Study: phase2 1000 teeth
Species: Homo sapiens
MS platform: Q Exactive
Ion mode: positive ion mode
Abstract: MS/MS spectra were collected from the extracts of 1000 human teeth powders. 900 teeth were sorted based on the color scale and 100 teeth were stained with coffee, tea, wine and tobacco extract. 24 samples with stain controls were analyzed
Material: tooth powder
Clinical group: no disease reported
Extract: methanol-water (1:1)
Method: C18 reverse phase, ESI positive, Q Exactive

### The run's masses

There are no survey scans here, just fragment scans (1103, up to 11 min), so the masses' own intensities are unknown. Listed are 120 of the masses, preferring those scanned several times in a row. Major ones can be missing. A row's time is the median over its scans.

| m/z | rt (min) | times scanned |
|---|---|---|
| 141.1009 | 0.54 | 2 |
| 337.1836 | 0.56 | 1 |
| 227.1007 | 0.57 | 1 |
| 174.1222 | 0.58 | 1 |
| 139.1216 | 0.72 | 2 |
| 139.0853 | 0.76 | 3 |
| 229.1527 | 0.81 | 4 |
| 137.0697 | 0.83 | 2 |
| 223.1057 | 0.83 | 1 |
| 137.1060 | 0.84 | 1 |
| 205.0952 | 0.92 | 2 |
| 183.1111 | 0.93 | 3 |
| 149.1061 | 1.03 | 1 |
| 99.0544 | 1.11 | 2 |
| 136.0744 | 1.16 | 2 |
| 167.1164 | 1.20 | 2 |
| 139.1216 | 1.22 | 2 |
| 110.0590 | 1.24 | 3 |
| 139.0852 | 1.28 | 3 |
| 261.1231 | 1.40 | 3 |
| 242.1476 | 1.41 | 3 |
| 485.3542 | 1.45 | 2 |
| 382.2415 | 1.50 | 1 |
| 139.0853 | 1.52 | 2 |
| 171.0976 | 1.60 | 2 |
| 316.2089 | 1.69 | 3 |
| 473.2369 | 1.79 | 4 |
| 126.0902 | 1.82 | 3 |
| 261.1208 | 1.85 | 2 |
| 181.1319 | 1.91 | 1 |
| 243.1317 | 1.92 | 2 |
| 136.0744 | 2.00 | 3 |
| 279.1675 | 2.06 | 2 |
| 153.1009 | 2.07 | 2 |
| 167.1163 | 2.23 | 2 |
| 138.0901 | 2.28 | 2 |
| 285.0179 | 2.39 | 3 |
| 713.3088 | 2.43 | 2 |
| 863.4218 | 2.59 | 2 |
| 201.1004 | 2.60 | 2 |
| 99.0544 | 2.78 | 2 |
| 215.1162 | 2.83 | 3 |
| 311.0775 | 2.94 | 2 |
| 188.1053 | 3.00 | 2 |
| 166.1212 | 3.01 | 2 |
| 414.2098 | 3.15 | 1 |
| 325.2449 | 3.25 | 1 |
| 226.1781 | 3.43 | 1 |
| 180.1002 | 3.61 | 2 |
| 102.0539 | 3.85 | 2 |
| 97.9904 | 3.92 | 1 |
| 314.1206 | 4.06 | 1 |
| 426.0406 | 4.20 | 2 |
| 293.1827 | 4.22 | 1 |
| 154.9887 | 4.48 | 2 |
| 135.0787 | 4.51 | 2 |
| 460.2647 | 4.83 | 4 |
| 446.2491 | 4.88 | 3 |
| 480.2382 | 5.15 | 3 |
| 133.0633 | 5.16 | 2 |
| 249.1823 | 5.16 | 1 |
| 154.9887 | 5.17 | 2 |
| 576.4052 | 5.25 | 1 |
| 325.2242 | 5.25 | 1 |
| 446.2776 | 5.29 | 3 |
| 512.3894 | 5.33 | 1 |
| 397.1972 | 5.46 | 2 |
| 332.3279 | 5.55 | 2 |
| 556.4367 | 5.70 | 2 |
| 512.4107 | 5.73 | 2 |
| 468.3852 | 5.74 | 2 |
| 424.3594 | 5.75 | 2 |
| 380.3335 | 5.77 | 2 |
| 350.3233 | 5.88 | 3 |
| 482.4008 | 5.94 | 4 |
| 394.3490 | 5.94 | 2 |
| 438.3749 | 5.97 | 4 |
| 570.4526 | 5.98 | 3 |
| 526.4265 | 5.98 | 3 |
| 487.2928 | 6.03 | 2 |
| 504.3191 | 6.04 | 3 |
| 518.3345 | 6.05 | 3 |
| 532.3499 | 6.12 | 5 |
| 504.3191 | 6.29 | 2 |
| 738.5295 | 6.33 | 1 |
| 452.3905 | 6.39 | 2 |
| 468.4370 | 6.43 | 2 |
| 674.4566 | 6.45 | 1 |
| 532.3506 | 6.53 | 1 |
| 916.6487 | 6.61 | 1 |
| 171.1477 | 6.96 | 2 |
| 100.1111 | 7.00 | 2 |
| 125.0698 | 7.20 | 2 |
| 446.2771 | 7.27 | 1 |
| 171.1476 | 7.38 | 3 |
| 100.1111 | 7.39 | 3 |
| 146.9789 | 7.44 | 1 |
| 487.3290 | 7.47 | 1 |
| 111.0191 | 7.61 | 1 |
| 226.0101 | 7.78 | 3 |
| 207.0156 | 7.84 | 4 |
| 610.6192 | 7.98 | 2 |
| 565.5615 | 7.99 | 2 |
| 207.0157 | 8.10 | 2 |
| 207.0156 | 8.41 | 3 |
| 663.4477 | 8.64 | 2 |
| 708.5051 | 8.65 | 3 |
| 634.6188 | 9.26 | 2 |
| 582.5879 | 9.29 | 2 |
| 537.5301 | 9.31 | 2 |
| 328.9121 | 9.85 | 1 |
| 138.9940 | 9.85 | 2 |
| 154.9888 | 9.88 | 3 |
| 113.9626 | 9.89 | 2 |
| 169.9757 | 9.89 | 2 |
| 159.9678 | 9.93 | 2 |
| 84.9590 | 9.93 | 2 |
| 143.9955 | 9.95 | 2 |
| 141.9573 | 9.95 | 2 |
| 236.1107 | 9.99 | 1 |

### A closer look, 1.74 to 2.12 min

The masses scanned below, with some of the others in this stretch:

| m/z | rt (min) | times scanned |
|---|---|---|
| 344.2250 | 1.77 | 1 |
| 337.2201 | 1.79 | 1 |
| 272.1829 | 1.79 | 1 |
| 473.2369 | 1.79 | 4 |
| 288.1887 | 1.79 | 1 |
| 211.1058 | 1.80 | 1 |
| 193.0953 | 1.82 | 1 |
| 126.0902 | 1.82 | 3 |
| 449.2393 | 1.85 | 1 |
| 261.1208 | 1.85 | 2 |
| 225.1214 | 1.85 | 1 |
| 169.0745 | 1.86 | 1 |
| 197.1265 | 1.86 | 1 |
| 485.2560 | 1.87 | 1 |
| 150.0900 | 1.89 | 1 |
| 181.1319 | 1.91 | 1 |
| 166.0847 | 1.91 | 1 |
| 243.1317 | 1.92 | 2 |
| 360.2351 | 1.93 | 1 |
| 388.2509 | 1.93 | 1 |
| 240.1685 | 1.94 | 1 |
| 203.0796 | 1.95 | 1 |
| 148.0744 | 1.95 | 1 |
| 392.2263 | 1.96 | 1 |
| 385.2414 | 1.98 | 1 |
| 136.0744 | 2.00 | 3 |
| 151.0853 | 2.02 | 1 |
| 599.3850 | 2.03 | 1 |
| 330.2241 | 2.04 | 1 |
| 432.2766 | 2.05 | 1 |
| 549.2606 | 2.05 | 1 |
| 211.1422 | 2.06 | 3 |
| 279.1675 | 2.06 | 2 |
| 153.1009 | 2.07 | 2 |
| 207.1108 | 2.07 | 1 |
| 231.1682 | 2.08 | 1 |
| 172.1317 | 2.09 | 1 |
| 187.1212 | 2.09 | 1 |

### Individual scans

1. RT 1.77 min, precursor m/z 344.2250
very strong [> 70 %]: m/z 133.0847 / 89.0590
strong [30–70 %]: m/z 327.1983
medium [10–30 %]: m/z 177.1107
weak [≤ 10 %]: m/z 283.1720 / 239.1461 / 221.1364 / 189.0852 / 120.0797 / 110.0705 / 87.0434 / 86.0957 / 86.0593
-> Best structure, with high confidence: heptaethylene glycol, OCCOCCOCCOCCOCCOCCOCCO (C14H30O8, [M+NH4]+). Estimated probability 0.95.
Annotated peaks:
89.0590 C4H9O2+
133.0847 C6H13O3+
177.1107 C8H17O4+
327.1983 C14H31O8+
Ranked candidates for C14H30O8 [M+NH4]+:
heptaethylene glycol, OCCOCCOCCOCCOCCOCCOCCO 0.95
none of these 0.05

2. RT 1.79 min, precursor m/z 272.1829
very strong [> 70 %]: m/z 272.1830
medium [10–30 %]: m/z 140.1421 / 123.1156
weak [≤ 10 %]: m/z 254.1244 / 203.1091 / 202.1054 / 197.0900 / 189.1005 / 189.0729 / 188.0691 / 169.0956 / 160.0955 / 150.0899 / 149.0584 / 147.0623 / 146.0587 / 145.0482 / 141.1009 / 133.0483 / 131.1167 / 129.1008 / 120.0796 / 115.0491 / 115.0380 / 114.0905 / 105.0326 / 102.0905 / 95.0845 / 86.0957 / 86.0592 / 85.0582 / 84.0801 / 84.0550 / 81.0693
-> C14H26NO4+; most likely C14H25NO4 as [M+H]+. No structure assigned. Estimated probability 0.93.
Annotated peaks:
81.0693 C6H9+
84.0801 C5H10N+
86.0957 C5H12N+
95.0845 C7H11+
102.0905 C5H12NO+
105.0326 C7H5O+
115.0380 C5H7O3+
120.0796 C8H10N+
123.1156 C9H15+
133.0483 C5H9O4+
140.1421 C9H18N+
149.0584 C9H9O2+
160.0955 C7H14NO3+
272.1830 precursor
Ranked candidates for C14H25NO4 [M+H]+:
COC(=O)CCC(=O)OC1CC(C)(C)NC(C)(C)C1 0.38
CC1(C)CC(OC(=O)CCCC(=O)O)CC(C)(C)N1 0.37
none of these 0.25

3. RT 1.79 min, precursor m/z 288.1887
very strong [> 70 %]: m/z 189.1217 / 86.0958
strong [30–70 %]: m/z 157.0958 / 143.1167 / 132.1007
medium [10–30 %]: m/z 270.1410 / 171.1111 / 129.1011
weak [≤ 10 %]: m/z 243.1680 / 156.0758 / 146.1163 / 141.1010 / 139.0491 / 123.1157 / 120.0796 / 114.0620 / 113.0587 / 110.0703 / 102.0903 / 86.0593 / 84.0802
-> C13H26N3O4+; most likely C13H25N3O4 as [M+H]+. No structure assigned. Estimated probability 0.99.
Annotated peaks:
86.0593 C4H8NO+
86.0958 C5H12N+
110.0703 C5H8N3+
120.0796 C8H10N+
129.1011 C6H13N2O+
132.1007 C6H14NO2+
143.1167 C7H15N2O+
146.1163 C7H16NO2+
157.0958 C7H13N2O2+
171.1111 C8H15N2O2+
189.1217 C8H17N2O3+
243.1680 C12H23N2O3+
Ranked candidates for C13H25N3O4 [M+H]+:
Val-Gly-Leu, CC(C)CC(NC(=O)CNC(=O)C(N)C(C)C)C(=O)O 0.23
Val-Gly-Ile, CCC(C)C(NC(=O)CNC(=O)C(N)C(C)C)C(=O)O 0.16
none of these 0.61

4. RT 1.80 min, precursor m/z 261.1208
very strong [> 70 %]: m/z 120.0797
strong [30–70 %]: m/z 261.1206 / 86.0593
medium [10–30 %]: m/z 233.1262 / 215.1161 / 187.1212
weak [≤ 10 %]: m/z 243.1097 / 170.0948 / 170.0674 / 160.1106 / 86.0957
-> Formula C14H16N2O3, ion [M+H]+. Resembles cyclo(-L-Phe-D-6-Hyp) (OC12CCCN1C(=O)C(Cc1ccccc1)NC2=O) but not peak for peak; possibly an isomer.
Annotated peaks:
86.0593 C4H8NO+
120.0797 C8H10N+
160.1106 C11H14N+
170.0948 C12H12N+
187.1212 C12H15N2+
215.1161 C13H15N2O+
261.1206 precursor

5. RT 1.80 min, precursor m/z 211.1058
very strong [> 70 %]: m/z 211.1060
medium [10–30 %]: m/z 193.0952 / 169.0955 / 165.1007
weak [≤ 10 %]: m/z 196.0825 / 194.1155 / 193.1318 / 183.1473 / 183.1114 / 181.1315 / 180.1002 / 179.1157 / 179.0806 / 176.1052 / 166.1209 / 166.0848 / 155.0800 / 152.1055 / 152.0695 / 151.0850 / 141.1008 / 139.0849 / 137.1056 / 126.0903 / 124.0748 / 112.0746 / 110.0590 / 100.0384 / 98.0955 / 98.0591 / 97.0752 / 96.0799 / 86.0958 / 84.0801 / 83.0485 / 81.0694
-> The ion is C10H15N2O3+. Estimated probability 0.94.
Annotated peaks:
81.0694 C6H9+
83.0485 C5H7O+
84.0801 C5H10N+
86.0958 C5H12N+
96.0799 C6H10N+
97.0752 C5H9N2+
98.0591 C5H8NO+
98.0955 C6H12N+
100.0384 C4H6NO2+
110.0590 C6H8NO+
112.0746 C6H10NO+
124.0748 C7H10NO+
126.0903 C7H12NO+
137.1056 C8H13N2+
139.0849 C7H11N2O+
141.1008 C7H13N2O+
151.0850 C8H11N2O+
152.0695 C8H10NO2+
152.1055 C9H14NO+
155.0800 C7H11N2O2+
165.1007 C9H13N2O+
166.0848 C9H12NO2+
169.0955 C8H13N2O2+
179.0806 C9H11N2O2+
183.1114 C9H15N2O2+
193.0952 C10H13N2O2+
196.0825 C9H12N2O3+•
211.1060 precursor

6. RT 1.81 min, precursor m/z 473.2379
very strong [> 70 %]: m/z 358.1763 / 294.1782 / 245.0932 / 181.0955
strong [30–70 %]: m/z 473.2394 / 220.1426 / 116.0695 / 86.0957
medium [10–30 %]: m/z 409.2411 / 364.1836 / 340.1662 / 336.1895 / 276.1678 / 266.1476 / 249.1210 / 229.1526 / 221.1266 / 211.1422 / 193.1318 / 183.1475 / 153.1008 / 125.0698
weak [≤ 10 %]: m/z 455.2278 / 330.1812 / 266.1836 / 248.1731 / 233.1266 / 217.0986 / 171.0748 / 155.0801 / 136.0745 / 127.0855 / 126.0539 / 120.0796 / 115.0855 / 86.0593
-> C21H37N4O6S+; most likely C21H36N4O6S as [M+H]+. No structure assigned. Estimated probability 0.97.
Annotated peaks:
86.0593 C4H8NO+
86.0957 C5H12N+
115.0855 C5H11N2O+
116.0695 C5H10NO2+
120.0796 C8H10N+
125.0698 C6H9N2O+
127.0855 C6H11N2O+
136.0745 C8H10NO+
153.1008 C8H13N2O+
155.0801 C7H11N2O2+
181.0955 C9H13N2O2+
183.1475 C10H19N2O+
193.1318 C11H17N2O+
211.1422 C11H19N2O2+
220.1426 C12H18N3O+
221.1266 C12H17N2O2+
229.1526 C11H21N2O3+
233.1266 C13H17N2O2+
248.1731 C14H22N3O+
249.1210 C13H17N2O3+
266.1476 C13H20N3O3+
266.1836 C14H24N3O2+
276.1678 C15H22N3O2+
294.1782 C15H24N3O3+
330.1812 C15H28N3O3S+
336.1895 C17H26N3O4+
340.1662 C16H26N3O3S+
358.1763 C16H28N3O4S+
364.1836 C18H26N3O5+
409.2411 C20H33N4O5+
455.2278 C21H35N4O5S+
473.2394 precursor
Ranked candidates for C21H36N4O6S [M+H]+:
CC(C)CC(NC(=O)C1CCCN1C(=O)C(N)CCS(C)=O)C(=O)N1CCCC1C(=O)O (in silico) 0.15
CCC(C)C(NC(=O)C1CCCN1C(=O)C(N)CCS(C)=O)C(=O)N1CCCC1C(=O)O (in silico) 0.05
none of these 0.80

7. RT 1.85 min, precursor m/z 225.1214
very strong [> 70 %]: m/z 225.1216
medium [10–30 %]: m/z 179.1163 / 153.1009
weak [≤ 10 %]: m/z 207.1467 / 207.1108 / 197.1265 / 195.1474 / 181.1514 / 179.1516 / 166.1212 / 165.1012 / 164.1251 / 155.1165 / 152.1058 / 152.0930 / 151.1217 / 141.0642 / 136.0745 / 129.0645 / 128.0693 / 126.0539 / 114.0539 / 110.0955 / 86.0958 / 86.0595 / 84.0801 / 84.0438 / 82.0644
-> Tentative composition C11H17N2O3+. Estimated probability 0.78.
Annotated peaks:
84.0438 C4H6NO+
84.0801 C5H10N+
86.0958 C5H12N+
110.0955 C7H12N+
114.0539 C5H8NO2+
151.1217 C9H15N2+
153.1009 C8H13N2O+
155.1165 C8H15N2O+
179.1163 C10H15N2O+
197.1265 C10H17N2O2+
207.1108 C11H15N2O2+
225.1216 precursor

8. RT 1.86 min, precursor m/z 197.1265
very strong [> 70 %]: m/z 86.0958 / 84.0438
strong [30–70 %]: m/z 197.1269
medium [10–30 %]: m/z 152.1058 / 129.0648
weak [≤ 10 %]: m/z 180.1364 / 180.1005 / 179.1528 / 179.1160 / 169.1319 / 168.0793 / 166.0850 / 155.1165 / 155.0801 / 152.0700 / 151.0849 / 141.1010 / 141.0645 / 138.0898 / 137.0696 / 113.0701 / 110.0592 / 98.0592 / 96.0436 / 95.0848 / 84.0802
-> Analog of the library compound (C=CC=CC(=O)NCCCCCN); mass difference +13.9793, +O -H2. Formula C10H16N2O2, [M+H]+. Probably CH2 oxidized to a carbonyl; the site is not known. Treat the relationship as a lead only.
Annotated peaks:
84.0438 C4H6NO+
84.0802 C5H10N+
86.0958 C5H12N+
96.0436 C5H6NO+
98.0592 C5H8NO+
110.0592 C6H8NO+
113.0701 C5H9N2O+
137.0696 C7H9N2O+
138.0898 C8H12NO+
141.0645 C6H9N2O2+
141.1010 C7H13N2O+
151.0849 C8H11N2O+
152.0700 C8H10NO2+
152.1058 C9H14NO+
155.0801 C7H11N2O2+
155.1165 C8H15N2O+
166.0850 C9H12NO2+
169.1319 C9H17N2O+
179.1160 C10H15N2O+
180.1005 C10H14NO2+
197.1269 precursor

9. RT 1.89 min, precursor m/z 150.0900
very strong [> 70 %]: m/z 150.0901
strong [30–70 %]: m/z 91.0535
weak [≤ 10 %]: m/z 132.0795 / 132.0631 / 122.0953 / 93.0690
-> The ion is C9H12NO+. Estimated probability 1.00.
Annotated peaks:
91.0535 C7H7+
132.0795 C9H10N+
150.0901 precursor

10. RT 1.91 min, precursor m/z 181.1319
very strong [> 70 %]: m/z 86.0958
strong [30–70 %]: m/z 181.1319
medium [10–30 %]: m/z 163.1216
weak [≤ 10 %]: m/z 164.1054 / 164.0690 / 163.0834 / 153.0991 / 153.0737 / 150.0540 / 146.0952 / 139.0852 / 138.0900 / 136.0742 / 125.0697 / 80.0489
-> The ion is C10H17N2O+. Estimated probability 0.99.
Annotated peaks:
86.0958 C5H12N+
138.0900 C8H12NO+
163.1216 C10H15N2+
181.1319 precursor

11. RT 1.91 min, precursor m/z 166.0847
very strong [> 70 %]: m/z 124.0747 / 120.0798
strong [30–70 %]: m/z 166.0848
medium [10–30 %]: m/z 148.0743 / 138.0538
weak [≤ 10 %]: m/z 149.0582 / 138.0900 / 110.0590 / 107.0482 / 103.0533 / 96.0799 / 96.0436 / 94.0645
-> The ion is C9H12NO2+. Estimated probability 1.00.
Annotated peaks:
94.0645 C6H8N+
120.0798 C8H10N+
124.0747 C7H10NO+
138.0538 C7H8NO2+
138.0900 C8H12NO+
148.0743 C9H10NO+
166.0848 precursor

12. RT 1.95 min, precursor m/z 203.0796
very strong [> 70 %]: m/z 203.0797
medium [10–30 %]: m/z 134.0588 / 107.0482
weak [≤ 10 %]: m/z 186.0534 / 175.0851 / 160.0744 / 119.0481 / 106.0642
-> The ion is C11H11N2O2+. Estimated probability 1.00.
Annotated peaks:
106.0642 C7H8N+
107.0482 C7H7O+
119.0481 C8H7O+
134.0588 C8H8NO+
160.0744 C10H10NO+
175.0851 C10H11N2O+
186.0534 C11H8NO2+
203.0797 precursor

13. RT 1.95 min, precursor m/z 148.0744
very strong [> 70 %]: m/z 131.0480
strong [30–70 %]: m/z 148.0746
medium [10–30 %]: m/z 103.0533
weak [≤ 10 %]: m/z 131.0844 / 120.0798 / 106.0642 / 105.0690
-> The ion is C9H10NO+. Estimated probability 1.00.
Annotated peaks:
103.0533 C8H7+
105.0690 C8H9+
131.0480 C9H7O+
148.0746 precursor

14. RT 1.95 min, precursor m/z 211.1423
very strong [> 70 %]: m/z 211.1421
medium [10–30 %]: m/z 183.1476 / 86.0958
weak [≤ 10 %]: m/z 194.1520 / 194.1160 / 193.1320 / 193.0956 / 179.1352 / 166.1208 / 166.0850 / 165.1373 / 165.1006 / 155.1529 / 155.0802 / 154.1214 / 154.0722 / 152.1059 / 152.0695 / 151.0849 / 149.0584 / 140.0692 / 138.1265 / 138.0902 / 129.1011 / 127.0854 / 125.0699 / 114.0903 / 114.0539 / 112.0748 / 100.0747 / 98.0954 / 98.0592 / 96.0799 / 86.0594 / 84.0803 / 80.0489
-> C11H19N2O2+; most likely C11H18N2O2 as [M+H]+. No structure assigned. Estimated probability 0.75.
Annotated peaks:
80.0489 C5H6N+
84.0803 C5H10N+
86.0594 C4H8NO+
86.0958 C5H12N+
96.0799 C6H10N+
98.0592 C5H8NO+
98.0954 C6H12N+
100.0747 C5H10NO+
112.0748 C6H10NO+
114.0539 C5H8NO2+
114.0903 C6H12NO+
125.0699 C6H9N2O+
127.0854 C6H11N2O+
129.1011 C6H13N2O+
138.0902 C8H12NO+
138.1265 C9H16N+
140.0692 C7H10NO2+
151.0849 C8H11N2O+
152.0695 C8H10NO2+
152.1059 C9H14NO+
154.0722 C7H10N2O2+•
154.1214 C9H16NO+
155.0802 C7H11N2O2+
155.1529 C9H19N2+
165.1006 C9H13N2O+
165.1373 C10H17N2+
166.0850 C9H12NO2+
166.1208 C10H16NO+
183.1476 C10H19N2O+
193.1320 C11H17N2O+
194.1160 C11H16NO2+
211.1421 precursor

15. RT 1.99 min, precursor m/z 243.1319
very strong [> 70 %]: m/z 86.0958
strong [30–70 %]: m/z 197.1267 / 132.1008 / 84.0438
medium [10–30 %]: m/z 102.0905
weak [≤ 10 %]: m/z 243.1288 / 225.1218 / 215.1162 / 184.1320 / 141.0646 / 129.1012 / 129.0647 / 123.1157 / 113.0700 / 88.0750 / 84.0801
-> C11H19N2O4+; most likely C11H18N2O4 as [M+H]+. No structure assigned. Estimated probability 0.81. Likely class: Carboxylic acids and derivatives.
Annotated peaks:
84.0438 C4H6NO+
86.0958 C5H12N+
88.0750 C4H10NO+
102.0905 C5H12NO+
129.0647 C5H9N2O2+
132.1008 C6H14NO2+
141.0646 C6H9N2O2+
197.1267 C10H17N2O2+
Ranked candidates for C11H18N2O4 [M+H]+:
3-(5-butan-2-yl-3,6-dioxopiperazin-2-yl)propanoic acid, CCC(C)C1NC(=O)C(CCC(=O)O)NC1=O 0.07
PyroglutamylIsoleucine, CCC(C)C(NC(=O)C1CCC(=O)N1)C(=O)O 0.06
Pyroglutamylleucine, CC(C)CC(NC(=O)C1CCC(=O)N1)C(=O)O 0.05
none of these 0.82

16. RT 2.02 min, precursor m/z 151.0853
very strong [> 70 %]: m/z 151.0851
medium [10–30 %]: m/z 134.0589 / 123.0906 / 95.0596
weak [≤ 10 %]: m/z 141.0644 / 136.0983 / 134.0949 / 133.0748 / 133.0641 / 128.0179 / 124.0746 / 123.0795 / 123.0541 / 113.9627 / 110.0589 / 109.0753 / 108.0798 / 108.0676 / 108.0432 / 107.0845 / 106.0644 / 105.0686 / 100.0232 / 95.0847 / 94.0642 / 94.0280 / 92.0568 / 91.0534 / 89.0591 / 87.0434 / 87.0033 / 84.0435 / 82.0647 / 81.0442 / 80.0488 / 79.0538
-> The ion is C8H11N2O+. Estimated probability 0.97.
Annotated peaks:
79.0538 C6H7+
80.0488 C5H6N+
81.0442 C4H5N2+
82.0647 C5H8N+
84.0435 C4H6NO+
91.0534 C7H7+
94.0280 C5H4NO+
95.0596 C5H7N2+
95.0847 C7H11+
106.0644 C7H8N+
108.0432 C6H6NO+
108.0798 C7H10N+
109.0753 C6H9N2+
110.0589 C6H8NO+
123.0541 C6H7N2O+
123.0906 C7H11N2+
124.0746 C7H10NO+
133.0748 C8H9N2+
134.0589 C8H8NO+
151.0851 precursor

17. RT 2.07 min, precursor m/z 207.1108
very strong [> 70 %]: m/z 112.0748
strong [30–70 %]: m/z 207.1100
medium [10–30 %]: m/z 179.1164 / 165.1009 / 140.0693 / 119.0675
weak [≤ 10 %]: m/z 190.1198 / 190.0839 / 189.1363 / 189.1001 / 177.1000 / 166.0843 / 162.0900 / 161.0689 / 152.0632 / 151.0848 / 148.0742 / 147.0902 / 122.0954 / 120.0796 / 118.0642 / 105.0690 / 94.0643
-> The ion is C11H15N2O2+. Estimated probability 0.97.
Annotated peaks:
105.0690 C8H9+
112.0748 C6H10NO+
118.0642 C8H8N+
122.0954 C8H12N+
140.0693 C7H10NO2+
147.0902 C9H11N2+
148.0742 C9H10NO+
161.0689 C9H9N2O+
162.0900 C10H12NO+
165.1009 C9H13N2O+
179.1164 C10H15N2O+
189.1001 C11H13N2O+
190.0839 C11H12NO2+
207.1100 precursor

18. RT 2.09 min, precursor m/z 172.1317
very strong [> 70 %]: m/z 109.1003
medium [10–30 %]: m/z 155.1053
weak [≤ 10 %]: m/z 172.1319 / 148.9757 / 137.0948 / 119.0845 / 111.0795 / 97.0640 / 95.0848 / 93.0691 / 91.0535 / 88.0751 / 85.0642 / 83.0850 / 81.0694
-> C9H18NO2+; most likely C9H14O2 as [M+NH4]+. No structure assigned. Estimated probability 0.83.
Annotated peaks:
81.0694 C6H9+
83.0850 C6H11+
95.0848 C7H11+
109.1003 C8H13+
119.0845 C9H11+
137.0948 C9H13O+
155.1053 C9H15O2+
172.1319 precursor

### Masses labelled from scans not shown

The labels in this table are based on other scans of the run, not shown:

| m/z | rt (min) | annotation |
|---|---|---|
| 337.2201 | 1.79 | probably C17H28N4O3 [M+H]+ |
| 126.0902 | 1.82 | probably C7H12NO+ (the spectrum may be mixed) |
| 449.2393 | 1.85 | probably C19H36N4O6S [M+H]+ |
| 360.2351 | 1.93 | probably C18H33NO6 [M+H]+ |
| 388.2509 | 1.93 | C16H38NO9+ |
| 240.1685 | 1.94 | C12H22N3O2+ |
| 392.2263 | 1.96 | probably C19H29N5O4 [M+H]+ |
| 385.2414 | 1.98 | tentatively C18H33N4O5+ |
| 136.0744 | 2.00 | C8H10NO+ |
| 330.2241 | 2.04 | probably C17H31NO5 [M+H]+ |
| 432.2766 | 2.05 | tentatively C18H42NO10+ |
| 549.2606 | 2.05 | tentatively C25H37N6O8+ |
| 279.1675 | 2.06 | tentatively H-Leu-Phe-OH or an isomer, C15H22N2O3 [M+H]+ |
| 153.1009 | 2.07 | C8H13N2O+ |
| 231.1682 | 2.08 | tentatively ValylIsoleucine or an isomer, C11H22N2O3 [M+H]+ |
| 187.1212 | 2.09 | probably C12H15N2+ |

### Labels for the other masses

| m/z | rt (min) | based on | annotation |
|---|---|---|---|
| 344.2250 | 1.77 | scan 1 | heptaethylene glycol, C14H30O8 [M+NH4]+, usually a lab contaminant |
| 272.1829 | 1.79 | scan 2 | probably C14H25NO4 [M+H]+ |
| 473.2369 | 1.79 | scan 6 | probably C21H36N4O6S [M+H]+ |
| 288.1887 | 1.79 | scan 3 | probably C13H25N3O4 [M+H]+ |
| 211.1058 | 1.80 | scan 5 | C10H15N2O3+ |
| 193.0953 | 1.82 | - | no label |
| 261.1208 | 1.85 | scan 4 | tentatively cyclo(-L-Phe-D-6-Hyp) or an isomer, C14H16N2O3 [M+H]+ |
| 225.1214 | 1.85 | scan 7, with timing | probably [M+H-H2O]+ of the molecule that gives 243.1317 (C11H18N2O4) |
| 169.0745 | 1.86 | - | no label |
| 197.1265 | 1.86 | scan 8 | probably C10H16N2O2 [M+H]+ |
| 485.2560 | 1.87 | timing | probably [2M+H]+ of the molecule that gives 243.1317 (C11H18N2O4) |
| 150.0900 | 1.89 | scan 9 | C9H12NO+ |
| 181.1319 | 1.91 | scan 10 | C10H17N2O+ |
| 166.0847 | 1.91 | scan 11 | C9H12NO2+ |
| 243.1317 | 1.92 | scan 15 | probably C11H18N2O4 [M+H]+ |
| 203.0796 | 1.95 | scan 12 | C11H11N2O2+ |
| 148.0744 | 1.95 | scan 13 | C9H10NO+ |
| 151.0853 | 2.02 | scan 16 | C8H11N2O+ |
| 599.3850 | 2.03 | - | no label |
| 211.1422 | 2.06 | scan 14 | probably C11H18N2O2 [M+H]+ |
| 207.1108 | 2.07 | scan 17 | C11H15N2O2+ |
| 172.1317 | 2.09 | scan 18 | probably C9H14O2 [M+NH4]+ |

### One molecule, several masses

- At 1.92 min, 3 masses probably come from one molecule, C11H18N2O4: 243.1317 [M+H]+, 225.1214 [M+H-H2O]+ and 485.2560 [2M+H]+.